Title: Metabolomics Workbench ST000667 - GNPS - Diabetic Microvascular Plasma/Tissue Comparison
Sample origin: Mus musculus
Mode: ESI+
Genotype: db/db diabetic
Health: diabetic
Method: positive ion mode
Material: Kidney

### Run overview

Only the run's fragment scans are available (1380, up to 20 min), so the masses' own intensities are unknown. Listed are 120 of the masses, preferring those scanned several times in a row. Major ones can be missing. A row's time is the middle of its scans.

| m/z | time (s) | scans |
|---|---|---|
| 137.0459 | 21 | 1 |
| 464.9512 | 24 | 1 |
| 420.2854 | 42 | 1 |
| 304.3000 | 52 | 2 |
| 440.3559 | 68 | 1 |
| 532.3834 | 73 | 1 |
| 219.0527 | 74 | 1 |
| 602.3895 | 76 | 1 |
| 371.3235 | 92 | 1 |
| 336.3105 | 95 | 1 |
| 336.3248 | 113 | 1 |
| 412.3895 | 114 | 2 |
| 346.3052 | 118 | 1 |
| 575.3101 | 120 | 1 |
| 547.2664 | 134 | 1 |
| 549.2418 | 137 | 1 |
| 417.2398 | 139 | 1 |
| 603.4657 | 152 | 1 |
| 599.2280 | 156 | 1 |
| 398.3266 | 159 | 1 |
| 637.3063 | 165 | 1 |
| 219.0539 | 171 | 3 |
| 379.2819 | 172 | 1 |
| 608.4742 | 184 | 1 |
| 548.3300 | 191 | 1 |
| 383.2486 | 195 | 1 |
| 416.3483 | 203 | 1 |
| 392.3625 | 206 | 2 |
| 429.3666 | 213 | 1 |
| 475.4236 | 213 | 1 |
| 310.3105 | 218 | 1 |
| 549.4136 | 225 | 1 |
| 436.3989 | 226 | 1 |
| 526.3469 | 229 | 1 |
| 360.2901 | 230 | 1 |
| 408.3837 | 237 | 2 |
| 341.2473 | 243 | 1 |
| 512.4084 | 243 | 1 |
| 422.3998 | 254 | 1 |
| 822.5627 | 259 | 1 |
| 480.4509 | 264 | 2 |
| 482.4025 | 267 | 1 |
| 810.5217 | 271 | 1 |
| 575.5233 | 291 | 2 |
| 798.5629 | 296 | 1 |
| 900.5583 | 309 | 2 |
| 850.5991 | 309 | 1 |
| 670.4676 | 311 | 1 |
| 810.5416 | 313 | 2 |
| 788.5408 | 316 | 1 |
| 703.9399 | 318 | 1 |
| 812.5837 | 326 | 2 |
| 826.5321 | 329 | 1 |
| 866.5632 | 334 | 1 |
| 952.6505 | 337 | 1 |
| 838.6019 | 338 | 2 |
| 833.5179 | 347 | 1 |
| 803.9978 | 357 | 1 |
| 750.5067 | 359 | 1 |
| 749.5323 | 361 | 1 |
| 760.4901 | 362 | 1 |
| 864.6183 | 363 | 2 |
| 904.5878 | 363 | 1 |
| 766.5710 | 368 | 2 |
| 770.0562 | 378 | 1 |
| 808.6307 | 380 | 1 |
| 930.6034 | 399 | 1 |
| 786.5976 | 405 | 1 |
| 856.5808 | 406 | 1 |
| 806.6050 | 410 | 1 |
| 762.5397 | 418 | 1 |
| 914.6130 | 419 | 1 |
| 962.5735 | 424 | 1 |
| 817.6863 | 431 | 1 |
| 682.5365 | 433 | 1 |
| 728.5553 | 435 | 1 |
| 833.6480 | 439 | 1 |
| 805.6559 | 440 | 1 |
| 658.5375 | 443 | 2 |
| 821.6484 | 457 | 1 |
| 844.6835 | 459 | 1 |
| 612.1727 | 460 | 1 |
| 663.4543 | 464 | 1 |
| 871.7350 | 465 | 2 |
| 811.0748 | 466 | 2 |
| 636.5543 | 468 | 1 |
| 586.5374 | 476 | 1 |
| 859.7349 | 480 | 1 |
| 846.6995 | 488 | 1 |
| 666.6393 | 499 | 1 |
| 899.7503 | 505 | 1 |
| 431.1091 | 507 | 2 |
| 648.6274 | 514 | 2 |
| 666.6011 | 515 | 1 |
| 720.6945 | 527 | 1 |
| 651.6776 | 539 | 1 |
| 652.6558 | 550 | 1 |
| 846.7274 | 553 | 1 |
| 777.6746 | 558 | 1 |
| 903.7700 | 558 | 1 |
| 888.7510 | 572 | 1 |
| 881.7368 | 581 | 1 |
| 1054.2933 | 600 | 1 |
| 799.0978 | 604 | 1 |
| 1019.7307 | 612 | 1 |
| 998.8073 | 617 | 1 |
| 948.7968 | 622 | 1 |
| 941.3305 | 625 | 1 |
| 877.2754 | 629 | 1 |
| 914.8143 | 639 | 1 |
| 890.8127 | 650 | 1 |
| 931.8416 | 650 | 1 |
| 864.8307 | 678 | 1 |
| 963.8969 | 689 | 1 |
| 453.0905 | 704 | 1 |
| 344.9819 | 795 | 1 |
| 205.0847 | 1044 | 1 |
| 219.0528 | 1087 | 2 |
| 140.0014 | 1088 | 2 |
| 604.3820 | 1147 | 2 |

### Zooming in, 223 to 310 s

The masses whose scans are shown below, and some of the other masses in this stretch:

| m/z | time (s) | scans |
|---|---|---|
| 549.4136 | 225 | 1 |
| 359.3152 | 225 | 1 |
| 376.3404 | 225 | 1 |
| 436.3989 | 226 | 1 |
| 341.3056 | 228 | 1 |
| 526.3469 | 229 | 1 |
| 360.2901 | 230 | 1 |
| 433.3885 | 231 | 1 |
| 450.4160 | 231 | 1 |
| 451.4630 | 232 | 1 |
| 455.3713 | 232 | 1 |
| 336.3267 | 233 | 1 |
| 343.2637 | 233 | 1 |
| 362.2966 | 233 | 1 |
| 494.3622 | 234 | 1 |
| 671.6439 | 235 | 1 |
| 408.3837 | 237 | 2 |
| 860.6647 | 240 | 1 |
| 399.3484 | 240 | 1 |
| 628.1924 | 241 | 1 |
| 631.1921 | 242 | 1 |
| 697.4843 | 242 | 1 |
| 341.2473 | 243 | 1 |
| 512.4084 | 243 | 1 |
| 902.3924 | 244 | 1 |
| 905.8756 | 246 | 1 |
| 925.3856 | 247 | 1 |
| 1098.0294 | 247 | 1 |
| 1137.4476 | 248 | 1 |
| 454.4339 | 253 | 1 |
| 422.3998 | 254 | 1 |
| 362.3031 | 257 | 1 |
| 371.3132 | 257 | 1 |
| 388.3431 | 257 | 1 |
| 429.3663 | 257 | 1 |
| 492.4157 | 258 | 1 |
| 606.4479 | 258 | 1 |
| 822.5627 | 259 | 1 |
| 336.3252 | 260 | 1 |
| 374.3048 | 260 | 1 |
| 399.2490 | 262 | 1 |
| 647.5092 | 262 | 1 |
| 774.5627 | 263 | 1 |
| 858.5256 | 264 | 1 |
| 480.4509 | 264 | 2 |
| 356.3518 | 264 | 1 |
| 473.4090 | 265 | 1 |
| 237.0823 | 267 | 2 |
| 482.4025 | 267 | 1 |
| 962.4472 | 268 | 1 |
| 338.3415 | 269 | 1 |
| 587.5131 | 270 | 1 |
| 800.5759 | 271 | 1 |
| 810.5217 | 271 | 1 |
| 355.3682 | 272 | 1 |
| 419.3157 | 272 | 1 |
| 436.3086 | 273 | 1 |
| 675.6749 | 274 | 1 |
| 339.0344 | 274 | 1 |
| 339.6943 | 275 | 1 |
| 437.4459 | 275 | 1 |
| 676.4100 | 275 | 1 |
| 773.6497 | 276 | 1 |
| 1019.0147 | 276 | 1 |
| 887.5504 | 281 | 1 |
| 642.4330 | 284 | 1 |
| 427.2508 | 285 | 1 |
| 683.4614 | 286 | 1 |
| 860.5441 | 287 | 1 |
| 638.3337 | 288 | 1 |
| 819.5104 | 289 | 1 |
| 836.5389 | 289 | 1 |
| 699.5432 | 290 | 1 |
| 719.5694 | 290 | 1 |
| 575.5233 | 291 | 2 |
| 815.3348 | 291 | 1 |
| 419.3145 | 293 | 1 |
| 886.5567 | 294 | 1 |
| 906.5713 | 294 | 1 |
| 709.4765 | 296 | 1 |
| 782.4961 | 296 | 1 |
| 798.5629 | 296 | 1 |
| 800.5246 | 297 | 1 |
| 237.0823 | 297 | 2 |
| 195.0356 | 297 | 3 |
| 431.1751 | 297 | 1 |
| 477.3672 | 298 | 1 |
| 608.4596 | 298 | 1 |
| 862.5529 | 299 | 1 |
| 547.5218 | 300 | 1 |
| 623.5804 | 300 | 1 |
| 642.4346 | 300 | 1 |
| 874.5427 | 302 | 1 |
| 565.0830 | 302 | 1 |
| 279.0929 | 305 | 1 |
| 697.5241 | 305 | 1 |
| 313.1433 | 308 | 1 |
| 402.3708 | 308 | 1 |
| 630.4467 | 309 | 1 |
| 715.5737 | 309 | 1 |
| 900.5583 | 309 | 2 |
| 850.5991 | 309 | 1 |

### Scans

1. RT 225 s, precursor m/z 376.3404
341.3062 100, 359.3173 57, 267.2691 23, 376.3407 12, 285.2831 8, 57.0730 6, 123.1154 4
Ion C21H46NO4+, likely [M+NH4]+ of C21H42O4; structure open. (p = 1.00). Likely class: Glycerolipids.
Fragment ions: 267.2691 = C18H35O+; 341.3062 = C21H41O3+ (loss of H2O + NH3); 359.3173 = C21H43O4+ (loss of NH3); 376.3407 = C21H46NO4+ precursor

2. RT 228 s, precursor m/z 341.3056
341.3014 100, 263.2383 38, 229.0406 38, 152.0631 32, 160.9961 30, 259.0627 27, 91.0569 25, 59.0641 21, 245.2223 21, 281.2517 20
Ion formula probably C21H41O3+. This ion alone may not settle the call.

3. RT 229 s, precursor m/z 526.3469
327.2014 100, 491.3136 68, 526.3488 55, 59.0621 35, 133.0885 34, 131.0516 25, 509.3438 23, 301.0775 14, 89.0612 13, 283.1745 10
Neutral losses: H2O + NH3 to 491.3136. Low-mass fragments fit 89.0612 C4H9O2+.

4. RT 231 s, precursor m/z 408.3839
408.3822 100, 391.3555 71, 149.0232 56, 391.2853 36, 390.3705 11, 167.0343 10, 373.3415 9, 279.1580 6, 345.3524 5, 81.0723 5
Unassigned.

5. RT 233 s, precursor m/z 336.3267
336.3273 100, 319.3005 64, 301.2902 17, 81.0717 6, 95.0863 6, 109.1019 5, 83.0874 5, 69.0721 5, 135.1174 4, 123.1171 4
Ion formula C22H42NO+; adduct and structure open. (p = 0.99).
Fragment ions: 95.0863 = C7H11+; 109.1019 = C8H13+; 123.1171 = C9H15+; 135.1174 = C10H15+; 301.2902 = C22H37+ (loss of H2O + NH3); 319.3005 = C22H39O+ (loss of NH3); 336.3273 = C22H42NO+ precursor

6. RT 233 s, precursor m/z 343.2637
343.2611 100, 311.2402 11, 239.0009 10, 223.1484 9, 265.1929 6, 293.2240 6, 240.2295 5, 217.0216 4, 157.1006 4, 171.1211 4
Neutral losses: CH4O to 311.2402.

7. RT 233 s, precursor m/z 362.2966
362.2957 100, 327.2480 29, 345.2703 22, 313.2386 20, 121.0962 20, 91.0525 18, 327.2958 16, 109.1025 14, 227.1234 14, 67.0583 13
Neutral losses: NH3 to 345.2703. Low-mass fragments fit 109.1025 C8H13+.

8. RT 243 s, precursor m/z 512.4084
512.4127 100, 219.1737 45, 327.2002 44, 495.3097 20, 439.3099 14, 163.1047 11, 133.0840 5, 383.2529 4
Ion formula probably C33H54NO3+.

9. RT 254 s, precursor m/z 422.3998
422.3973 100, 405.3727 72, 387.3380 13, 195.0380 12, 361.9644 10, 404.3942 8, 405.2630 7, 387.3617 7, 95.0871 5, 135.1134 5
Ranked ion formulas (unconfirmed): C27H52NO2+ 0.72. Under C27H52NO2+: fragments: 405.3727 C27H49O2+, 387.3617 C27H47O+, 95.0871 C7H11+.

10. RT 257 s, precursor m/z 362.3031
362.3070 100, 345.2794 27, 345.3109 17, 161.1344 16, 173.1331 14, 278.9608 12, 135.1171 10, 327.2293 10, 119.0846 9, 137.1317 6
Ion formula C23H40NO2+; adduct and structure open.

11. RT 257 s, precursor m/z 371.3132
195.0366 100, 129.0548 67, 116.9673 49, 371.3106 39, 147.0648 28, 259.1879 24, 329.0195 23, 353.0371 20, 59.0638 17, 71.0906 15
Ion formula C22H43O4+; adduct and structure open. This scan alone may not settle the call.

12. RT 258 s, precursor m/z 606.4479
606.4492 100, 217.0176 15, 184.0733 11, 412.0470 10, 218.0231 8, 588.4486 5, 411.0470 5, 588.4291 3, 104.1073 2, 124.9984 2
lysophosphatidylcholine; LPC 24:1; C32H64NO7P; [M+H]+.
Fragment ions: 104.1073 = C5H14NO+; 184.0733 = C5H15NO4P+; 606.4492 = C32H65NO7P+ precursor

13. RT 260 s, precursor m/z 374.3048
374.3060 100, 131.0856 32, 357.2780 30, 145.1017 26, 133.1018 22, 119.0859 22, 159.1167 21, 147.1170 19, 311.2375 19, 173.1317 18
Ion formula probably C24H40NO2+. (p = 0.69).
Fragment ions: 119.0859 = C9H11+; 131.0856 = C10H11+; 133.1018 = C10H13+; 145.1017 = C11H13+; 147.1170 = C11H15+; 159.1167 = C12H15+; 173.1317 = C13H17+; 311.2375 = C22H31O+; 357.2780 = C24H37O2+ (loss of NH3); 374.3060 = C24H40NO2+ precursor

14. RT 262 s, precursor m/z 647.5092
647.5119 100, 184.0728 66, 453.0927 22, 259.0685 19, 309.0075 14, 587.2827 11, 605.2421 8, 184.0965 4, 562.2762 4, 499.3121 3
sphingomyelin; SM 30:1;O2; C35H71N2O6P; [M+H]+.
Fragment ions: 184.0728 = C5H15NO4P+; 184.0965 = C9H14NO3+; 647.5119 = C35H72N2O6P+ precursor

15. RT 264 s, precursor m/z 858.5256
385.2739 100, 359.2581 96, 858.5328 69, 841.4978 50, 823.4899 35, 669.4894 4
Ion formula probably C48H77NO10P+.
Fragment ions: 359.2581 = C23H35O3+; 823.4899 = C48H72O9P+ (loss of H2O + NH3); 841.4978 = C48H74O10P+ (loss of NH3); 858.5328 = C48H77NO10P+ precursor

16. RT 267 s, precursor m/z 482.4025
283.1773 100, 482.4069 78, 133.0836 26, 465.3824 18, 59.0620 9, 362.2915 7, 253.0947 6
Ion C25H56NO7+, likely [M+NH4]+ of C25H52O7; structure open. (p = 0.90). Likely class: Organooxygen compounds.
Fragment ions: 283.1773 = C12H27O7+ (loss of C13H29N); 465.3824 = C25H53O7+ (loss of NH3); 482.4069 = C25H56NO7+ precursor
Possible structures for C25H52O7 [M+NH4]+ (probability): CCCCCCCCCCCCCOCCOCCOCCOCCOCCOCCO: 0.22; CCCCCCCCCCCC(C)OCCOCCOCCOCCOCCOCCO (in silico): 0.10; not listed: 0.68

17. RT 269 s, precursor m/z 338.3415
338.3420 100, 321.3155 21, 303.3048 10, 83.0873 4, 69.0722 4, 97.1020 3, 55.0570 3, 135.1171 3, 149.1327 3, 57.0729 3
Ion formula C22H44NO+; adduct and structure open. (p = 1.00). Likely class: Fatty Acyls.
Fragment ions: 97.1020 = C7H13+; 135.1171 = C10H15+; 149.1327 = C11H17+; 303.3048 = C22H39+ (loss of H2O + NH3); 321.3155 = C22H41O+ (loss of NH3); 338.3420 = C22H44NO+ precursor

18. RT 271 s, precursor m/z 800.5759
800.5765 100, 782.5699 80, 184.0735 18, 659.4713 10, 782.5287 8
Tentatively the lipid PC 36:3;O (C44H82NO9P, [M+H]+). (p = 0.57).
Fragment ions: 184.0735 = C5H15NO4P+; 659.4713 = C36H68O8P+ (loss of C8H15NO); 782.5699 = C44H81NO8P+ (loss of H2O); 800.5765 = C44H83NO9P+ precursor

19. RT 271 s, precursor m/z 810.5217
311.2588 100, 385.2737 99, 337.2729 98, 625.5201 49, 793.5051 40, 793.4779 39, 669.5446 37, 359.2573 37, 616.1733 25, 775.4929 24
phosphatidylserine; PS 38:5; C44H76NO10P; [M+H]+.
Fragment ions: 311.2588 = C19H35O3+; 337.2729 = C21H37O3+; 359.2573 = C23H35O3+; 669.5446 = C43H73O5+ (loss of CH4NO5P); 775.4929 = C44H72O9P+ (loss of H2O + NH3); 793.5051 = C44H74O10P+ (loss of NH3)

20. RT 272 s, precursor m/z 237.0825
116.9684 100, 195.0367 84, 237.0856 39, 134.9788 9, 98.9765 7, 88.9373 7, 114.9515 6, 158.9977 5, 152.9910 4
Likely inorganic or metal-containing ion. (p = 0.93)

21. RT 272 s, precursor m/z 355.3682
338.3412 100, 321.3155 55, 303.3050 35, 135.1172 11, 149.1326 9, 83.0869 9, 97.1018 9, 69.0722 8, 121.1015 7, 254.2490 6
Ion formula probably C22H47N2O+. (p = 0.81).
Fragment ions: 83.0869 = C6H11+; 97.1018 = C7H13+; 121.1015 = C9H13+; 135.1172 = C10H15+; 149.1326 = C11H17+; 254.2490 = C16H32NO+ (loss of C6H15N); 338.3412 = C22H44NO+ (loss of NH3)

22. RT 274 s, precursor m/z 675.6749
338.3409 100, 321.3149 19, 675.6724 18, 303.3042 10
Ion formula C44H87N2O2+; adduct and structure open. (p = 0.98). Likely class: Fatty Acyls.
Fragment ions: 303.3042 = C22H39+; 321.3149 = C22H41O+; 338.3409 = C22H44NO+; 675.6724 = C44H87N2O2+ precursor

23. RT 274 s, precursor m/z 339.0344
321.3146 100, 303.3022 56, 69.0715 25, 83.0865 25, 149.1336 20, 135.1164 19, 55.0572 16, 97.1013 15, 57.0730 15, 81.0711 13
Low-mass fragments fit 97.1013 C7H13+, 83.0865 C6H11+, 81.0711 C6H9+.

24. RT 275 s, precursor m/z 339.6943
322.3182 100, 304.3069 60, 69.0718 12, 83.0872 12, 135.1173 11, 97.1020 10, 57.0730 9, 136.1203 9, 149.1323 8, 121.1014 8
Low-mass fragments fit 135.1173 C10H15+, 121.1014 C9H13+, 97.1020 C7H13+.

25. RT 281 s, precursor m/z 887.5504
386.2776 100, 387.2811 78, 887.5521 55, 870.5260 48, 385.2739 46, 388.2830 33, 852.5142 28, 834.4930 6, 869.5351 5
Neutral losses: NH3 to 870.5260, H2O + NH3 to 852.5142.

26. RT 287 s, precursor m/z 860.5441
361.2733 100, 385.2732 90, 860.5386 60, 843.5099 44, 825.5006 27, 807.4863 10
Ion formula probably C48H79NO10P+.
Fragment ions: 361.2733 = C23H37O3+; 860.5386 = C48H79NO10P+ precursor

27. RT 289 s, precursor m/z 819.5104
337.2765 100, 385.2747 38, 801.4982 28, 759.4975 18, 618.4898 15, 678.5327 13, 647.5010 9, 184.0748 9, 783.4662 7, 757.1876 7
Ion formula probably C46H76O10P+.
Fragment ions: 337.2765 = C21H37O3+; 759.4975 = C44H72O8P+ (loss of C2H4O2)

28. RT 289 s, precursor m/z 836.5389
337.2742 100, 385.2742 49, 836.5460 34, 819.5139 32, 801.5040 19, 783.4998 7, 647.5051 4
Ion C46H79NO10P+, likely [M+NH4]+ of C46H75O10P; structure open. (p = 0.99). Likely class: Glycerophospholipids.
Fragment ions: 337.2742 = C21H37O3+; 783.4998 = C46H72O8P+ (loss of 2 H2O + NH3); 801.5040 = C46H74O9P+ (loss of H2O + NH3); 819.5139 = C46H76O10P+ (loss of NH3); 836.5460 = C46H79NO10P+ precursor

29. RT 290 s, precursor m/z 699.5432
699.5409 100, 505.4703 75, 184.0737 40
Lipid: SM 34:3;O2 (C39H75N2O6P, [M+H]+).
Fragment ions: 184.0737 = C5H15NO4P+; 505.4703 = C32H61N2O2+ (loss of C7H15O4P); 699.5409 = C39H76N2O6P+ precursor

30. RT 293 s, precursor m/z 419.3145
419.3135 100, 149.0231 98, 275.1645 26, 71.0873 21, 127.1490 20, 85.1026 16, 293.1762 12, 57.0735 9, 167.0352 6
Ion formula C26H43O4+; adduct and structure open. (p = 0.99). Likely class: Benzene and substituted derivatives.
Fragment ions: 85.1026 = C6H13+; 127.1490 = C9H19+; 149.0231 = C8H5O3+; 167.0352 = C8H7O4+; 275.1645 = C17H23O3+ (loss of C9H20O); 293.1762 = C17H25O4+ (loss of C9H18); 419.3135 = C26H43O4+ precursor

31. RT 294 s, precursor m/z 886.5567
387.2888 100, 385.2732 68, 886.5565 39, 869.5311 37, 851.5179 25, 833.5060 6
Ion C50H81NO10P+, likely [M+NH4]+ of C50H77O10P; structure open. (p = 0.98). Likely class: Glycerophospholipids.
Fragment ions: 387.2888 = C25H39O3+; 851.5179 = C50H76O9P+ (loss of H2O + NH3); 869.5311 = C50H78O10P+ (loss of NH3); 886.5565 = C50H81NO10P+ precursor

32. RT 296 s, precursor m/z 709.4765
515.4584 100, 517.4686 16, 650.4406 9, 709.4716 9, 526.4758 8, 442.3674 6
Ion formula probably C40H70O8P+. This ion alone may not settle the call. (p = 0.58).
Fragment ions: 515.4584 = C31H64O3P+ (loss of C9H6O5)

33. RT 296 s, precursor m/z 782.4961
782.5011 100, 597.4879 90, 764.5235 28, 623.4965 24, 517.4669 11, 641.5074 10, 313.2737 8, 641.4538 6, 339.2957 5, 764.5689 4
PS 36:5, C42H72NO10P, [M+H]+; phosphatidylserine by its class-specific fragments.
Fragment ions: 313.2737 = C19H37O3+; 641.4538 = C36H66O7P+ (loss of C6H7NO3); 641.5074 = C41H70O3P+ (loss of CH3NO7); 782.5011 = C42H73NO10P+ precursor

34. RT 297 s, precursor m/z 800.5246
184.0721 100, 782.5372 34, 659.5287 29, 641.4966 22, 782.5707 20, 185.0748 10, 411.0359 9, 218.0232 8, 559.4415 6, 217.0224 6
PC 38:9, C46H74NO8P, [M+H]+; phosphatidylcholine by its class-specific fragments.

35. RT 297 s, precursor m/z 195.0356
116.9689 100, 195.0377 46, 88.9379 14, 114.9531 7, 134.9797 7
Likely inorganic or metal-containing ion. (p = 0.80)

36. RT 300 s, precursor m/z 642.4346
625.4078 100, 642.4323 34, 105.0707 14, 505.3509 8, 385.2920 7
Ion formula probably C38H60NO7+. (p = 0.51).
Fragment ions: 105.0707 = C8H9+; 505.3509 = C30H49O6+ (loss of C8H11NO); 625.4078 = C38H57O7+ (loss of NH3); 642.4323 = C38H60NO7+ precursor
Possible structures for C38H56O7 [M+NH4]+ (probability): CCCCCCCCCCCCCCCC(=O)OCC(O)C1OC(c2ccc(C)cc2)OC2COC(c3ccc(C)cc3)OC21 (in silico): 0.10; not listed: 0.90

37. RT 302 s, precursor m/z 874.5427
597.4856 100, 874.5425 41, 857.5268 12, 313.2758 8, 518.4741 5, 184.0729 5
PI 36:5, C45H77O13P, [M+NH4]+; phosphatidylinositol by its class-specific fragments.
Fragment ions: 313.2758 = C19H37O3+; 857.5268 = C45H78O13P+ (loss of NH3); 874.5425 = C45H81NO13P+ precursor

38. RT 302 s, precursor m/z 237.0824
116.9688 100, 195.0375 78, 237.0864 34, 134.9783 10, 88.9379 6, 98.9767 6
Likely inorganic or metal-containing ion. (p = 0.93)

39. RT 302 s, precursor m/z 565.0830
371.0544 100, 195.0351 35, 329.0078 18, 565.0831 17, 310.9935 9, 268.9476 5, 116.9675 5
Ranked ion formulas (unconfirmed): C27H22N2O8PS+ 0.10.

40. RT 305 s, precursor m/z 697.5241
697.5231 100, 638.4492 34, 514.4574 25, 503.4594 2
[M+Na]+ of SM 32:1;O2, C37H75N2O6P. (p = 0.96).
Fragment ions: 638.4492 = C34H66NNaO6P+ (loss of C3H9N); 697.5231 = C37H75N2NaO6P+ precursor

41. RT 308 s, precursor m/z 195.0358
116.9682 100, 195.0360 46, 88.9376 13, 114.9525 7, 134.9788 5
Likely inorganic or metal-containing ion. (p = 0.80)

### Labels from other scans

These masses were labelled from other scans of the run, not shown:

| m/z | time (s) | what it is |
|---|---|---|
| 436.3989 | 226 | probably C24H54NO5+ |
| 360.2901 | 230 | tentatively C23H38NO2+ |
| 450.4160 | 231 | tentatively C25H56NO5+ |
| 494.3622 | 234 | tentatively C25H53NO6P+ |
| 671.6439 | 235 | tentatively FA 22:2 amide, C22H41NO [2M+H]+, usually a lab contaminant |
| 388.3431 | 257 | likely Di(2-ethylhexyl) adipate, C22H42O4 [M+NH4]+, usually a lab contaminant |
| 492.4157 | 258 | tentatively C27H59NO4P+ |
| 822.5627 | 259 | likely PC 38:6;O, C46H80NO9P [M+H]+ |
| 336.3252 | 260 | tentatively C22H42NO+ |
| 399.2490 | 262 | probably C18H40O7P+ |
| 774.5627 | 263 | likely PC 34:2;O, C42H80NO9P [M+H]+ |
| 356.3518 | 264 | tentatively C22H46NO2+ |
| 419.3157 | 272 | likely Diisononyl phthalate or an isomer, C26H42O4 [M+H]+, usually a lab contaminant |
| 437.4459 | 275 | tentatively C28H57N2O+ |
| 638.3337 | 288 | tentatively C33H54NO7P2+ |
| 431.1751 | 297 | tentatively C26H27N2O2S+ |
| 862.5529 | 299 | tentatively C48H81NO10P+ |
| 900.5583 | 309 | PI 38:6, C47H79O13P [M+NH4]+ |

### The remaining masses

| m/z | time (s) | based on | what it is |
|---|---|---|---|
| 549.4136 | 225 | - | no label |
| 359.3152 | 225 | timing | probably [M+H]+ of the molecule that gives 376.3404 (C21H42O4) |
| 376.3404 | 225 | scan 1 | probably C21H42O4 [M+NH4]+ |
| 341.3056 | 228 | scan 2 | tentatively C21H41O3+ |
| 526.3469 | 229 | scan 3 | no label |
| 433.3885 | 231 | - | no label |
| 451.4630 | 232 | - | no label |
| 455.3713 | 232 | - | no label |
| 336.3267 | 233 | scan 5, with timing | probably [M+H]+ of the molecule that gives 671.6439 (tentatively FA 22:2 amide), usually a lab contaminant |
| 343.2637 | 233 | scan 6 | no label |
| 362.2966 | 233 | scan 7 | no label |
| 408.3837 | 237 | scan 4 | no label |
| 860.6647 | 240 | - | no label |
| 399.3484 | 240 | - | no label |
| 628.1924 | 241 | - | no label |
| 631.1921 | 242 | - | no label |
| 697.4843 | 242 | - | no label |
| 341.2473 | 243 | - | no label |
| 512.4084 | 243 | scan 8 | tentatively C33H54NO3+ |
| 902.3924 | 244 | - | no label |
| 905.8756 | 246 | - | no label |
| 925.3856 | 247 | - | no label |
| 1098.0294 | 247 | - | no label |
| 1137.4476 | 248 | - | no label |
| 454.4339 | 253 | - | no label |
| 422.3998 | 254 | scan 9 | no label |
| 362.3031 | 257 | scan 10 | probably C23H40NO2+ |
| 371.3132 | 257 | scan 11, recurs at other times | probably C22H43O4+ (perhaps background, or a peak's tail) |
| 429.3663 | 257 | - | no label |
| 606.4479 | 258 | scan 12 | LPC 24:1, C32H64NO7P [M+H]+ |
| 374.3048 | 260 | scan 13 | tentatively C24H40NO2+ |
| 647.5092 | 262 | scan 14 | SM 30:1;O2, C35H71N2O6P [M+H]+ |
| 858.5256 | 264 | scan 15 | tentatively C48H77NO10P+ |
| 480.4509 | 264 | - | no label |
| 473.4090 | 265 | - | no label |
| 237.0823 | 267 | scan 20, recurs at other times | probably an inorganic or metal-containing ion (perhaps background, or a peak's tail) |
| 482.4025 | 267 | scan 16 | probably C25H52O7 [M+NH4]+ |
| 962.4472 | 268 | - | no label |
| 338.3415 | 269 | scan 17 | C22H44NO+ |
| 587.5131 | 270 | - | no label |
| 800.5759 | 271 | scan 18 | tentatively PC 36:3;O, C44H82NO9P [M+H]+ |
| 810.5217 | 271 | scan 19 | PS 38:5, C44H76NO10P [M+H]+ |
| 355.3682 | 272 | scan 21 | tentatively C22H47N2O+ |
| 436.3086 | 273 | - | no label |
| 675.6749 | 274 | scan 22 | C44H87N2O2+ |
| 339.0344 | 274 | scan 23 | no label |
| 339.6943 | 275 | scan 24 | no label |
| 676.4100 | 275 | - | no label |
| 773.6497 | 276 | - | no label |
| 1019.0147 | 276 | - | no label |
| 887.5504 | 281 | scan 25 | no label |
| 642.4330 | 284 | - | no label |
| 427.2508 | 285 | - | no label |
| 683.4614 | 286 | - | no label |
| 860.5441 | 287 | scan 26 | tentatively C48H79NO10P+ |
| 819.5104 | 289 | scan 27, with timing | probably [M+H]+ of the molecule that gives 836.5389 (C46H75O10P) |
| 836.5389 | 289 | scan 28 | probably C46H75O10P [M+NH4]+ |
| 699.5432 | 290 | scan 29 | SM 34:3;O2, C39H75N2O6P [M+H]+ |
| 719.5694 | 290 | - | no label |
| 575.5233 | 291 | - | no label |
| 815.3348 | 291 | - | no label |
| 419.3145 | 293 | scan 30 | C26H43O4+ |
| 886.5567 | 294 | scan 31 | probably C50H77O10P [M+NH4]+ |
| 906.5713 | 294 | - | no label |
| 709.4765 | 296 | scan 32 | tentatively C40H70O8P+ |
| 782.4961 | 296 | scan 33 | PS 36:5, C42H72NO10P [M+H]+ |
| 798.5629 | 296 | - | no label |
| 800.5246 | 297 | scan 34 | PC 38:9, C46H74NO8P [M+H]+ |
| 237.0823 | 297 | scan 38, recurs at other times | probably an inorganic or metal-containing ion (perhaps background, or a peak's tail) |
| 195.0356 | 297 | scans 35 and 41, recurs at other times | probably an inorganic or metal-containing ion (perhaps background, or a peak's tail) |
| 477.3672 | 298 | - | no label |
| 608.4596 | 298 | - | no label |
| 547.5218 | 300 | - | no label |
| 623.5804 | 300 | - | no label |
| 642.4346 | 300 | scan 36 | tentatively C38H60NO7+ |
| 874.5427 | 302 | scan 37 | PI 36:5, C45H77O13P [M+NH4]+ |
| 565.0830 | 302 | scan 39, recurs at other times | no label (perhaps background, or a peak's tail) |
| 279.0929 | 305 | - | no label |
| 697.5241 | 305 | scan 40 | SM 32:1;O2, C37H75N2O6P [M+Na]+ |
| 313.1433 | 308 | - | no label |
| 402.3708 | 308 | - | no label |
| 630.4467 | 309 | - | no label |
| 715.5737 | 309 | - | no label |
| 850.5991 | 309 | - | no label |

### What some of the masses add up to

- At 225 s, 2 masses probably come from one molecule, C21H42O4: 376.3404 [M+NH4]+ and 359.3152 [M+H]+.
- At 235 s, 2 masses probably come from one molecule, tentatively FA 22:2 amide (C22H41NO), usually a lab contaminant: 671.6439 [2M+H]+ and 336.3267 [M+H]+.
- At 289 s, 2 masses probably come from one molecule, C46H75O10P: 836.5389 [M+NH4]+ and 819.5104 [M+H]+.